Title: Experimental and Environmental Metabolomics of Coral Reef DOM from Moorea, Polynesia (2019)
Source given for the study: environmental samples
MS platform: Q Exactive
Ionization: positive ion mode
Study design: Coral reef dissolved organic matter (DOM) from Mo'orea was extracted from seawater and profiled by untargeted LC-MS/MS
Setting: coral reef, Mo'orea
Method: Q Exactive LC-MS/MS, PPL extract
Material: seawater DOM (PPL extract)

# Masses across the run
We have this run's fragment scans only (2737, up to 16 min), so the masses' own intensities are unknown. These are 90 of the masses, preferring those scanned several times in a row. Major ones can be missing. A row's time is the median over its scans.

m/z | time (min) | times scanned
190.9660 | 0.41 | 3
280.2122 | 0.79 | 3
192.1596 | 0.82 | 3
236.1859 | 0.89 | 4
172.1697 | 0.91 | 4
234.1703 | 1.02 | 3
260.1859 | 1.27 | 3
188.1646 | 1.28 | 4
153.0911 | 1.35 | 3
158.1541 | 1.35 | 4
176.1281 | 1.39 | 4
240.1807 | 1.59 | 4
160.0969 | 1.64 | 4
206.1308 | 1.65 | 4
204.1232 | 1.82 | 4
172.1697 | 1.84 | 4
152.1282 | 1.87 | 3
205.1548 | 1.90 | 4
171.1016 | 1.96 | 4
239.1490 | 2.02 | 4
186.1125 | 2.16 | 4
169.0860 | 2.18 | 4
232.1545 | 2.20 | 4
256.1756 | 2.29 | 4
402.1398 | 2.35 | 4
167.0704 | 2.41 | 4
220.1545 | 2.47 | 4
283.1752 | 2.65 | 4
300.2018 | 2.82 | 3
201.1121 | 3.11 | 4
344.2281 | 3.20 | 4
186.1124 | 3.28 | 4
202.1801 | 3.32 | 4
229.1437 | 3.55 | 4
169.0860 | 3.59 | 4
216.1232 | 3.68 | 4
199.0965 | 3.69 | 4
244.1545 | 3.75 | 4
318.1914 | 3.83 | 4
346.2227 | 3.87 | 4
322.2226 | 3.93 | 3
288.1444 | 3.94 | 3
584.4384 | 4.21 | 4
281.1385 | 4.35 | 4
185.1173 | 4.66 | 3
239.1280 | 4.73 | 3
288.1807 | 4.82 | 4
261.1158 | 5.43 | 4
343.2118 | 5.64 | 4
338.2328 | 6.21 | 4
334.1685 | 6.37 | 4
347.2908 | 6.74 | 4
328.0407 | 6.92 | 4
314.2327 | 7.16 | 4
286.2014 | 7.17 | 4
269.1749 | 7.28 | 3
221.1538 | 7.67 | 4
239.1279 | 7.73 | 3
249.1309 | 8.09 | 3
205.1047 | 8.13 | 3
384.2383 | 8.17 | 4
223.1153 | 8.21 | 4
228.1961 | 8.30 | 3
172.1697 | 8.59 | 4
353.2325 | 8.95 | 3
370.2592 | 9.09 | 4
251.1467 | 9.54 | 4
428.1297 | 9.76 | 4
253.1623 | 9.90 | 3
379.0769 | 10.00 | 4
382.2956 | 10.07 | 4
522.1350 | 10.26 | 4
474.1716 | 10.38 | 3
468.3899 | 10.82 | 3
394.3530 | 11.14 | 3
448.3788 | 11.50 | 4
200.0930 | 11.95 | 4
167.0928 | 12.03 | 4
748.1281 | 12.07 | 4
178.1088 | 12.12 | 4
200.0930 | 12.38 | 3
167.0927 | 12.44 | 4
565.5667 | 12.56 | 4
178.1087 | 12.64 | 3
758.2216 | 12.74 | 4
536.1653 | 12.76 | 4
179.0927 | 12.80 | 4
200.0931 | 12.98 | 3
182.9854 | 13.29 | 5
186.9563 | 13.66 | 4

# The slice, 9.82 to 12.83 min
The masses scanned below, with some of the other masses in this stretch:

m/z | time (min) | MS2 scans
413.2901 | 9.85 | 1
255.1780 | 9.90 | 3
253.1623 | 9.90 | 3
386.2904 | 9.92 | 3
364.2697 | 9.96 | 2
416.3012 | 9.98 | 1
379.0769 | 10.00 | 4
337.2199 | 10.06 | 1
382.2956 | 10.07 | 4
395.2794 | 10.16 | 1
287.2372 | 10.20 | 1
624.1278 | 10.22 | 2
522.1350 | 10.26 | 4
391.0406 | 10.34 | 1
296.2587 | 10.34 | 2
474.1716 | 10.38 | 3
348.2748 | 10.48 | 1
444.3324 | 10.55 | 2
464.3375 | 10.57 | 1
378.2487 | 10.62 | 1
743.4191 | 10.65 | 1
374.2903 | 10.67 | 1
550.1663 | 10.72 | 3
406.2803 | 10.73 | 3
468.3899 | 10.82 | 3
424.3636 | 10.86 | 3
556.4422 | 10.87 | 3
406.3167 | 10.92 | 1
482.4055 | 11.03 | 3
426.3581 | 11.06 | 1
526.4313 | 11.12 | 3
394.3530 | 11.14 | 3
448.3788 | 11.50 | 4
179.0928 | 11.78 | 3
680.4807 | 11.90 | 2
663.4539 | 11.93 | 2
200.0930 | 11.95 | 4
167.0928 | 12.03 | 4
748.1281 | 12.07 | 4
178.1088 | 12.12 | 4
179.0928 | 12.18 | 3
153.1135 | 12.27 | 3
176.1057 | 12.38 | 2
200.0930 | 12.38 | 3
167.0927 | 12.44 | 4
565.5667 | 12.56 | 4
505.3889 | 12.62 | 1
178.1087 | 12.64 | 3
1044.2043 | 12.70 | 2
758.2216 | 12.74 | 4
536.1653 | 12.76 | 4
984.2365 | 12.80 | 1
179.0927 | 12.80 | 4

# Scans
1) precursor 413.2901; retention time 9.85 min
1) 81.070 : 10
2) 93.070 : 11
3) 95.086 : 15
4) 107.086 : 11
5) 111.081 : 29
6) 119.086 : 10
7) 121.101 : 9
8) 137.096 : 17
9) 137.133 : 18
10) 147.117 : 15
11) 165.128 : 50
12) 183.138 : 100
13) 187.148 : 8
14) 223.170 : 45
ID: Ion formula probably C23H41O6+. Estimated probability 0.80.
Peak formulas, by exact mass: 81.070 = C6H9+; 93.070 = C7H9+; 95.086 = C7H11+; 107.086 = C8H11+; 111.081 = C7H11O+; 119.086 = C9H11+; 137.096 = C9H13O+; 137.133 = C10H17+; 147.117 = C11H15+; 165.128 = C11H17O+; 183.138 = C11H19O2+; 187.148 = C14H19+; 223.170 = C14H23O2+ (loss of C9H18O4)

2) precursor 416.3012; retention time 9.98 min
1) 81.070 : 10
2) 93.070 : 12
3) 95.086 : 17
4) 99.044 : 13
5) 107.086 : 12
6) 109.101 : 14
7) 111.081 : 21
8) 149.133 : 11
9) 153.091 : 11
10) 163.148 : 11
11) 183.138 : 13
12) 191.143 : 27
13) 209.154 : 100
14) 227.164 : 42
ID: C22H42NO6+; most likely C22H38O6 as [M+NH4]+. No structure assigned. Estimated probability 0.90.
Peak formulas, by exact mass: 81.070 = C6H9+; 93.070 = C7H9+; 95.086 = C7H11+; 99.044 = C5H7O2+; 107.086 = C8H11+; 109.101 = C8H13+; 111.081 = C7H11O+; 149.133 = C11H17+; 153.091 = C9H13O2+; 163.148 = C12H19+; 183.138 = C11H19O2+; 191.143 = C13H19O+; 209.154 = C13H21O2+; 227.164 = C13H23O3+ (loss of C9H19NO3)

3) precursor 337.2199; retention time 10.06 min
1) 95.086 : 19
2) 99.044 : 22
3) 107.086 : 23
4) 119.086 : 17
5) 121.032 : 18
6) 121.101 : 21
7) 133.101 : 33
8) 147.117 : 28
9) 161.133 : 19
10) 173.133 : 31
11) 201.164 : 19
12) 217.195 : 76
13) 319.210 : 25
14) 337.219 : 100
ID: Precursor ion composition C20H33O2S+; no structure assigned.
Peak formulas, by exact mass: 95.086 = C7H11+; 99.044 = C5H7O2+; 107.086 = C8H11+; 119.086 = C9H11+; 121.032 = C4H9O2S+; 147.117 = C11H15+ (loss of C9H18O2S); 161.133 = C12H17+ (loss of C8H16O2S); 173.133 = C13H17+ (loss of C7H16O2S); 201.164 = C15H21+ (loss of C5H12O2S); 217.195 = C16H25+ (loss of C4H8O2S); 319.210 = C20H31OS+ (loss of H2O); 337.219 = C20H33O2S+ precursor

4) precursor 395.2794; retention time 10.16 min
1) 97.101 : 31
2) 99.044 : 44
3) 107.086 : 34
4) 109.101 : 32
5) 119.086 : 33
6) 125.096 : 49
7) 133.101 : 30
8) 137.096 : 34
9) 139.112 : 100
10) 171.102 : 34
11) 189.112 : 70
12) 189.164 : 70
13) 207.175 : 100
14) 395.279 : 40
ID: Ion formula C23H39O5+; adduct and structure open. Estimated probability 0.97.
Peak formulas, by exact mass: 97.101 = C7H13+; 99.044 = C5H7O2+; 107.086 = C8H11+; 109.101 = C8H13+; 119.086 = C9H11+; 125.096 = C8H13O+; 137.096 = C9H13O+; 139.112 = C9H15O+; 171.102 = C9H15O3+; 189.112 = C9H17O4+; 189.164 = C14H21+; 207.175 = C14H23O+ (loss of C9H16O4); 395.279 = C23H39O5+ precursor

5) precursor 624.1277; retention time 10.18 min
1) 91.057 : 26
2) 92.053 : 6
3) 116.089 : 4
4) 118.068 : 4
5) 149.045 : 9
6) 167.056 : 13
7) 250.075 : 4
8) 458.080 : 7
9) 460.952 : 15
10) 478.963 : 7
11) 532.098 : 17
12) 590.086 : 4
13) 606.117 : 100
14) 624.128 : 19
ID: Ion C28H21F3N7O5S+; neutral C28H20F3N7O5S, RDBE 21; structure open.
Peak formulas, by exact mass: 91.057 = C4H11S+; 92.053 = C3H10NS+; 118.068 = C5H12NS+; 606.117 = C28H19F3N7O4S+ (loss of H2O); 624.128 = C28H21F3N7O5S+ precursor

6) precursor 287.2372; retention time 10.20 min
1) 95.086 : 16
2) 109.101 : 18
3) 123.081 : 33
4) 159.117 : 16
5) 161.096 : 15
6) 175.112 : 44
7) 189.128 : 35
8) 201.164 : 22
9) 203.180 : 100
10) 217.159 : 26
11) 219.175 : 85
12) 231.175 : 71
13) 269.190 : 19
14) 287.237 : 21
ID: Ion formula C20H31O+; adduct and structure open. Estimated probability 1.00.
Peak formulas, by exact mass: 95.086 = C7H11+ (loss of C13H20O); 109.101 = C8H13+ (loss of C12H18O); 159.117 = C12H15+ (loss of C8H16O); 161.096 = C11H13O+ (loss of C9H18); 175.112 = C12H15O+ (loss of C8H16); 189.128 = C13H17O+ (loss of C7H14); 201.164 = C15H21+ (loss of C5H10O); 203.180 = C15H23+ (loss of C5H8O); 217.159 = C15H21O+ (loss of C5H10); 219.175 = C15H23O+ (loss of C5H8); 231.175 = C16H23O+ (loss of C4H8); 287.237 = C20H31O+ precursor

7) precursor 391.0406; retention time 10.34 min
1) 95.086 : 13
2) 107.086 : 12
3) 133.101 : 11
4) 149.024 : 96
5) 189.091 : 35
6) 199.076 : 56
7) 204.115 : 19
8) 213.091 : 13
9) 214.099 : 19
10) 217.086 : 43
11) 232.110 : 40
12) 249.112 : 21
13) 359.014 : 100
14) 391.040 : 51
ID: Neutral losses: CH4O to 359.014. Low-mass fragments fit 107.086 C8H11+, 95.086 C7H11+.

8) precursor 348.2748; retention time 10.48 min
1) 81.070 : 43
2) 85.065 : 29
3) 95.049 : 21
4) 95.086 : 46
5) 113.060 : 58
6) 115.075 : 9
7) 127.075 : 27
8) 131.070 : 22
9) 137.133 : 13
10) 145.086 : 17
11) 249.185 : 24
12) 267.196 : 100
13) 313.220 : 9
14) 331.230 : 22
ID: C18H38NO5+; most likely C18H34O5 as [M+NH4]+. No structure assigned. Estimated probability 0.93.
Peak formulas, by exact mass: 81.070 = C6H9+; 85.065 = C5H9O+; 95.049 = C6H7O+; 95.086 = C7H11+; 113.060 = C6H9O2+; 115.075 = C6H11O2+; 127.075 = C7H11O2+; 131.070 = C6H11O3+; 137.133 = C10H17+; 145.086 = C7H13O3+; 249.185 = C16H25O2+; 267.196 = C16H27O3+

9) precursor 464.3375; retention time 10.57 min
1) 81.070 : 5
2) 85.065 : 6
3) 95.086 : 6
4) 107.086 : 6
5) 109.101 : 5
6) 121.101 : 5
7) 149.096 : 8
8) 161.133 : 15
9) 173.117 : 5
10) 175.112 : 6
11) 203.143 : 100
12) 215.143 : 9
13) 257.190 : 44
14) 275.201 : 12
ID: Ion formula C27H46NO5+; adduct and structure open. Estimated probability 0.96.
Peak formulas, by exact mass: 81.070 = C6H9+; 85.065 = C5H9O+; 95.086 = C7H11+; 107.086 = C8H11+; 109.101 = C8H13+; 149.096 = C10H13O+; 161.133 = C12H17+; 173.117 = C9H17O3+; 175.112 = C12H15O+; 203.143 = C14H19O+; 215.143 = C15H19O+; 257.190 = C18H25O+; 275.201 = C18H27O2+ (loss of C9H19NO3)

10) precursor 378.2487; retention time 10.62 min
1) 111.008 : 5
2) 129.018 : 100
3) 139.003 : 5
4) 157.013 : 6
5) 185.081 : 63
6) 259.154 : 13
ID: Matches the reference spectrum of Tributyl citrate. Formula C18H32O7, ion [M+NH4]+, structure OC(CC(=O)OCCCC)(CC(=O)OCCCC)C(=O)OCCCC. Regioisomers cannot be ruled out by MS2. Class: Carboxylic acids and derivatives.
Peak formulas, by exact mass: 111.008 = C5H3O3+; 129.018 = C5H5O4+; 157.013 = C6H5O5+; 185.081 = C9H13O4+; 259.154 = C13H23O5+ (loss of C5H13NO2)

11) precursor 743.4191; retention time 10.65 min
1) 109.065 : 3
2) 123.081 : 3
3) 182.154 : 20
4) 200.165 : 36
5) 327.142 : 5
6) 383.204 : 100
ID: Comes out with scan 10, and the two masses fit one molecule, C18H32O7, as [M+NH4]+ there and [2M+Na]+ here. Likely Tributyl citrate, CCCCOC(=O)CC(O)(CC(=O)OCCCC)C(=O)OCCCC or a close isomer (C18H32O7, [2M+Na]+). Another ion of the same compound would help confirm this. Estimated probability 0.75.
Peak formulas, by exact mass: 327.142 = C14H24NaO7+; 383.204 = C18H32NaO7+

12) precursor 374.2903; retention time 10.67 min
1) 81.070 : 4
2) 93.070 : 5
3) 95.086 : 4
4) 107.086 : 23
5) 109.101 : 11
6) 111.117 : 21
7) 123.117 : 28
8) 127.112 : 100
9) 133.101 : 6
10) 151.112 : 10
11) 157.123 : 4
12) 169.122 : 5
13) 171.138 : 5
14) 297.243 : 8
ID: Ion formula probably C20H40NO5+. Estimated probability 0.70.
Peak formulas, by exact mass: 81.070 = C6H9+; 93.070 = C7H9+; 107.086 = C8H11+; 109.101 = C8H13+; 111.117 = C8H15+; 123.117 = C9H15+; 127.112 = C8H15O+; 151.112 = C10H15O+; 169.122 = C10H17O2+; 171.138 = C10H19O2+; 297.243 = C18H33O3+ (loss of C2H7NO2)

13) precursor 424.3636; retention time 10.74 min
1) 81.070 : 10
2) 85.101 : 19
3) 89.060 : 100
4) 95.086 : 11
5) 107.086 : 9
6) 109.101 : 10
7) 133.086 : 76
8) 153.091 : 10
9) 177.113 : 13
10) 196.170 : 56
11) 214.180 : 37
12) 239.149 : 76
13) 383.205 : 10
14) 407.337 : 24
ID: Ion formula C22H50NO6+; adduct and structure open. Estimated probability 0.99. Likely class: Organooxygen compounds.
Peak formulas, by exact mass: 81.070 = C6H9+; 85.101 = C6H13+; 95.086 = C7H11+; 107.086 = C8H11+; 109.101 = C8H13+; 153.091 = C9H13O2+; 196.170 = C12H22NO+; 214.180 = C12H24NO2+; 239.149 = C10H23O6+ (loss of C12H27N); 407.337 = C22H47O6+ (loss of NH3)

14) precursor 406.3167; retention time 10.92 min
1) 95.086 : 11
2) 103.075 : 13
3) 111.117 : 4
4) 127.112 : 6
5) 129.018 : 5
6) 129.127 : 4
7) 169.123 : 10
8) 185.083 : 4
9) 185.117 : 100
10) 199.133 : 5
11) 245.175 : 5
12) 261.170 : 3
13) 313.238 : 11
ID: C21H44NO6+; most likely C21H40O6 as [M+NH4]+. No structure assigned. Estimated probability 0.95. Likely class: Fatty Acyls.
Peak formulas, by exact mass: 95.086 = C7H11+; 103.075 = C5H11O2+; 127.112 = C8H15O+; 129.018 = C5H5O4+; 169.123 = C10H17O2+; 185.117 = C10H17O3+; 199.133 = C11H19O3+; 245.175 = C13H25O4+ (loss of C8H19NO2); 313.238 = C18H33O4+

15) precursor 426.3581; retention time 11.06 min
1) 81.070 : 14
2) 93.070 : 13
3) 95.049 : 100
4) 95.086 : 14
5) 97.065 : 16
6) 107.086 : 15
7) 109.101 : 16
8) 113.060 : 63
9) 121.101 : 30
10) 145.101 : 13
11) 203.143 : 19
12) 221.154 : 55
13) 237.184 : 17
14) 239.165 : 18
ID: Ion formula C25H48NO4+; adduct and structure open. Estimated probability 0.94.
Peak formulas, by exact mass: 81.070 = C6H9+; 93.070 = C7H9+; 95.049 = C6H7O+; 95.086 = C7H11+; 97.065 = C6H9O+; 107.086 = C8H11+; 109.101 = C8H13+; 113.060 = C6H9O2+; 145.101 = C11H13+; 203.143 = C14H19O+; 221.154 = C14H21O2+; 237.184 = C15H25O2+ (loss of C10H23NO2); 239.165 = C14H23O3+ (loss of C11H25NO)

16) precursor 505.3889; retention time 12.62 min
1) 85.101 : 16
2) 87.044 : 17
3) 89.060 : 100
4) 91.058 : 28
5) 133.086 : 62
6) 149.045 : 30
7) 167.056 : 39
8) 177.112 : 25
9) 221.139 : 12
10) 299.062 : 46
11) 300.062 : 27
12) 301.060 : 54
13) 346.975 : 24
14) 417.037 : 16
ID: Low-mass fragments fit 89.060 C4H9O2+, 87.044 C4H7O2+, 85.101 C6H13+. Often a marker: 89.060 (polyethylene glycol unit); isomers are possible.

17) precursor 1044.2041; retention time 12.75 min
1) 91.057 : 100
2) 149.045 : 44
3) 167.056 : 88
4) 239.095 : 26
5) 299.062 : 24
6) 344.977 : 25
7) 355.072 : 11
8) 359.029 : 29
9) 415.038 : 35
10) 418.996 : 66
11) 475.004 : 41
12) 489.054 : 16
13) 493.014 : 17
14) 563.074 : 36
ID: Likely siloxane background ion. Estimated probability 0.95.

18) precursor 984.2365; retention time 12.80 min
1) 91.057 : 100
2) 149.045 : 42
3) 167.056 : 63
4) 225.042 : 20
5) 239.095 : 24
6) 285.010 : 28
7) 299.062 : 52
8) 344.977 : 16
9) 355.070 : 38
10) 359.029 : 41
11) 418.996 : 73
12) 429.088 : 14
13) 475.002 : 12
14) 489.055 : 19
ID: Likely siloxane background ion. Estimated probability 0.95.

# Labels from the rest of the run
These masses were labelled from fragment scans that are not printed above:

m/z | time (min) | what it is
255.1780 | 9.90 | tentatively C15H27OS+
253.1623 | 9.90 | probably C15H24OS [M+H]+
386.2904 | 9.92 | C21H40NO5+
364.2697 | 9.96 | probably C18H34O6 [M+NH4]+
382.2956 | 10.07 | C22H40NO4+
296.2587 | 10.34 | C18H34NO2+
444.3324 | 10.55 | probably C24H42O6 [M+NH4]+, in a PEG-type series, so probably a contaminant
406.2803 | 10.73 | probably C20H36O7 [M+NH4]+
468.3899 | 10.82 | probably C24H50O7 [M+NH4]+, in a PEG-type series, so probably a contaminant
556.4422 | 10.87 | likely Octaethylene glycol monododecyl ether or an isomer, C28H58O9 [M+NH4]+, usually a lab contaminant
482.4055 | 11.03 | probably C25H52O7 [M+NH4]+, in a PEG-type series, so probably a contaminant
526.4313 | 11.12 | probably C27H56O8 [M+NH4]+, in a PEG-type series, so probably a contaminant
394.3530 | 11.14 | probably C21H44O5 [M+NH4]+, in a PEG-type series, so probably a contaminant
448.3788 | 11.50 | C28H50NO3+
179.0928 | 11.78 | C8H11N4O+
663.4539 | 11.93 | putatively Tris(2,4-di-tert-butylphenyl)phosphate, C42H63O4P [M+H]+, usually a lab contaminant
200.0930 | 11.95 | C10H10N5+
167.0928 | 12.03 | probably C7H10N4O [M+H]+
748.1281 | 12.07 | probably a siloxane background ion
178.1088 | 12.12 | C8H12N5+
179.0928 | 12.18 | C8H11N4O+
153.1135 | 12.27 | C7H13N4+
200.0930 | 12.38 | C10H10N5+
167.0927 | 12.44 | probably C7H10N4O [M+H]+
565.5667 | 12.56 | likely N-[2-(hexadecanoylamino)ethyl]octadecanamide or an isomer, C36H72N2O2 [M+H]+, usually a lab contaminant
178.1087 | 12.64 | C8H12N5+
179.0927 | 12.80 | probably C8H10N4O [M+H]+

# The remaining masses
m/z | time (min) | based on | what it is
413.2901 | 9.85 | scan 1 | tentatively C23H41O6+
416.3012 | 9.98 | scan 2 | probably C22H38O6 [M+NH4]+
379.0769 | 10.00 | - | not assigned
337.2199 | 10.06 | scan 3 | C20H33O2S+
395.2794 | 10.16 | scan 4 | C23H39O5+
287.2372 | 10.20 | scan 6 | C20H31O+
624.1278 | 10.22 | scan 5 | C28H21F3N7O5S+
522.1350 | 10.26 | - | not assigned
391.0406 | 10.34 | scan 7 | not assigned
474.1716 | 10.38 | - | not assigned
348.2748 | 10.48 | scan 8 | probably C18H34O5 [M+NH4]+
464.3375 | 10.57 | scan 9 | C27H46NO5+
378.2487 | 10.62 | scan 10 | putatively Tributyl citrate, C18H32O7 [M+NH4]+, usually a lab contaminant
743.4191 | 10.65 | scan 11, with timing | probably [2M+Na]+ of the molecule that gives 378.2487 (putatively Tributyl citrate), usually a lab contaminant
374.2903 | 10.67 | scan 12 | tentatively C20H40NO5+
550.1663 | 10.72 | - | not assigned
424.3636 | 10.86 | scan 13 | C22H50NO6+, in a PEG-type series, so probably a contaminant
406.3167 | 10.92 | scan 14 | probably C21H40O6 [M+NH4]+
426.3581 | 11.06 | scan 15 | C25H48NO4+
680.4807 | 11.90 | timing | probably [M+NH4]+ of the molecule that gives 663.4539 (putatively Tris(2,4-di-tert-butylphenyl)phosphate), usually a lab contaminant
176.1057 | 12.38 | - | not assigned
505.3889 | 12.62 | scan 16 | not assigned
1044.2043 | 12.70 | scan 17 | probably a siloxane background ion
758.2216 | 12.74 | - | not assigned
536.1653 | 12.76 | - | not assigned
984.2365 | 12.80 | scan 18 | probably a siloxane background ion

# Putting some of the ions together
- At 10.62 min, 2 masses probably come from one molecule, putatively Tributyl citrate (C18H32O7), usually a lab contaminant: 378.2487 [M+NH4]+ and 743.4191 [2M+Na]+.
- At 11.93 min, 2 masses probably come from one molecule, putatively Tris(2,4-di-tert-butylphenyl)phosphate (C42H63O4P), usually a lab contaminant: 663.4539 [M+H]+ and 680.4807 [M+NH4]+.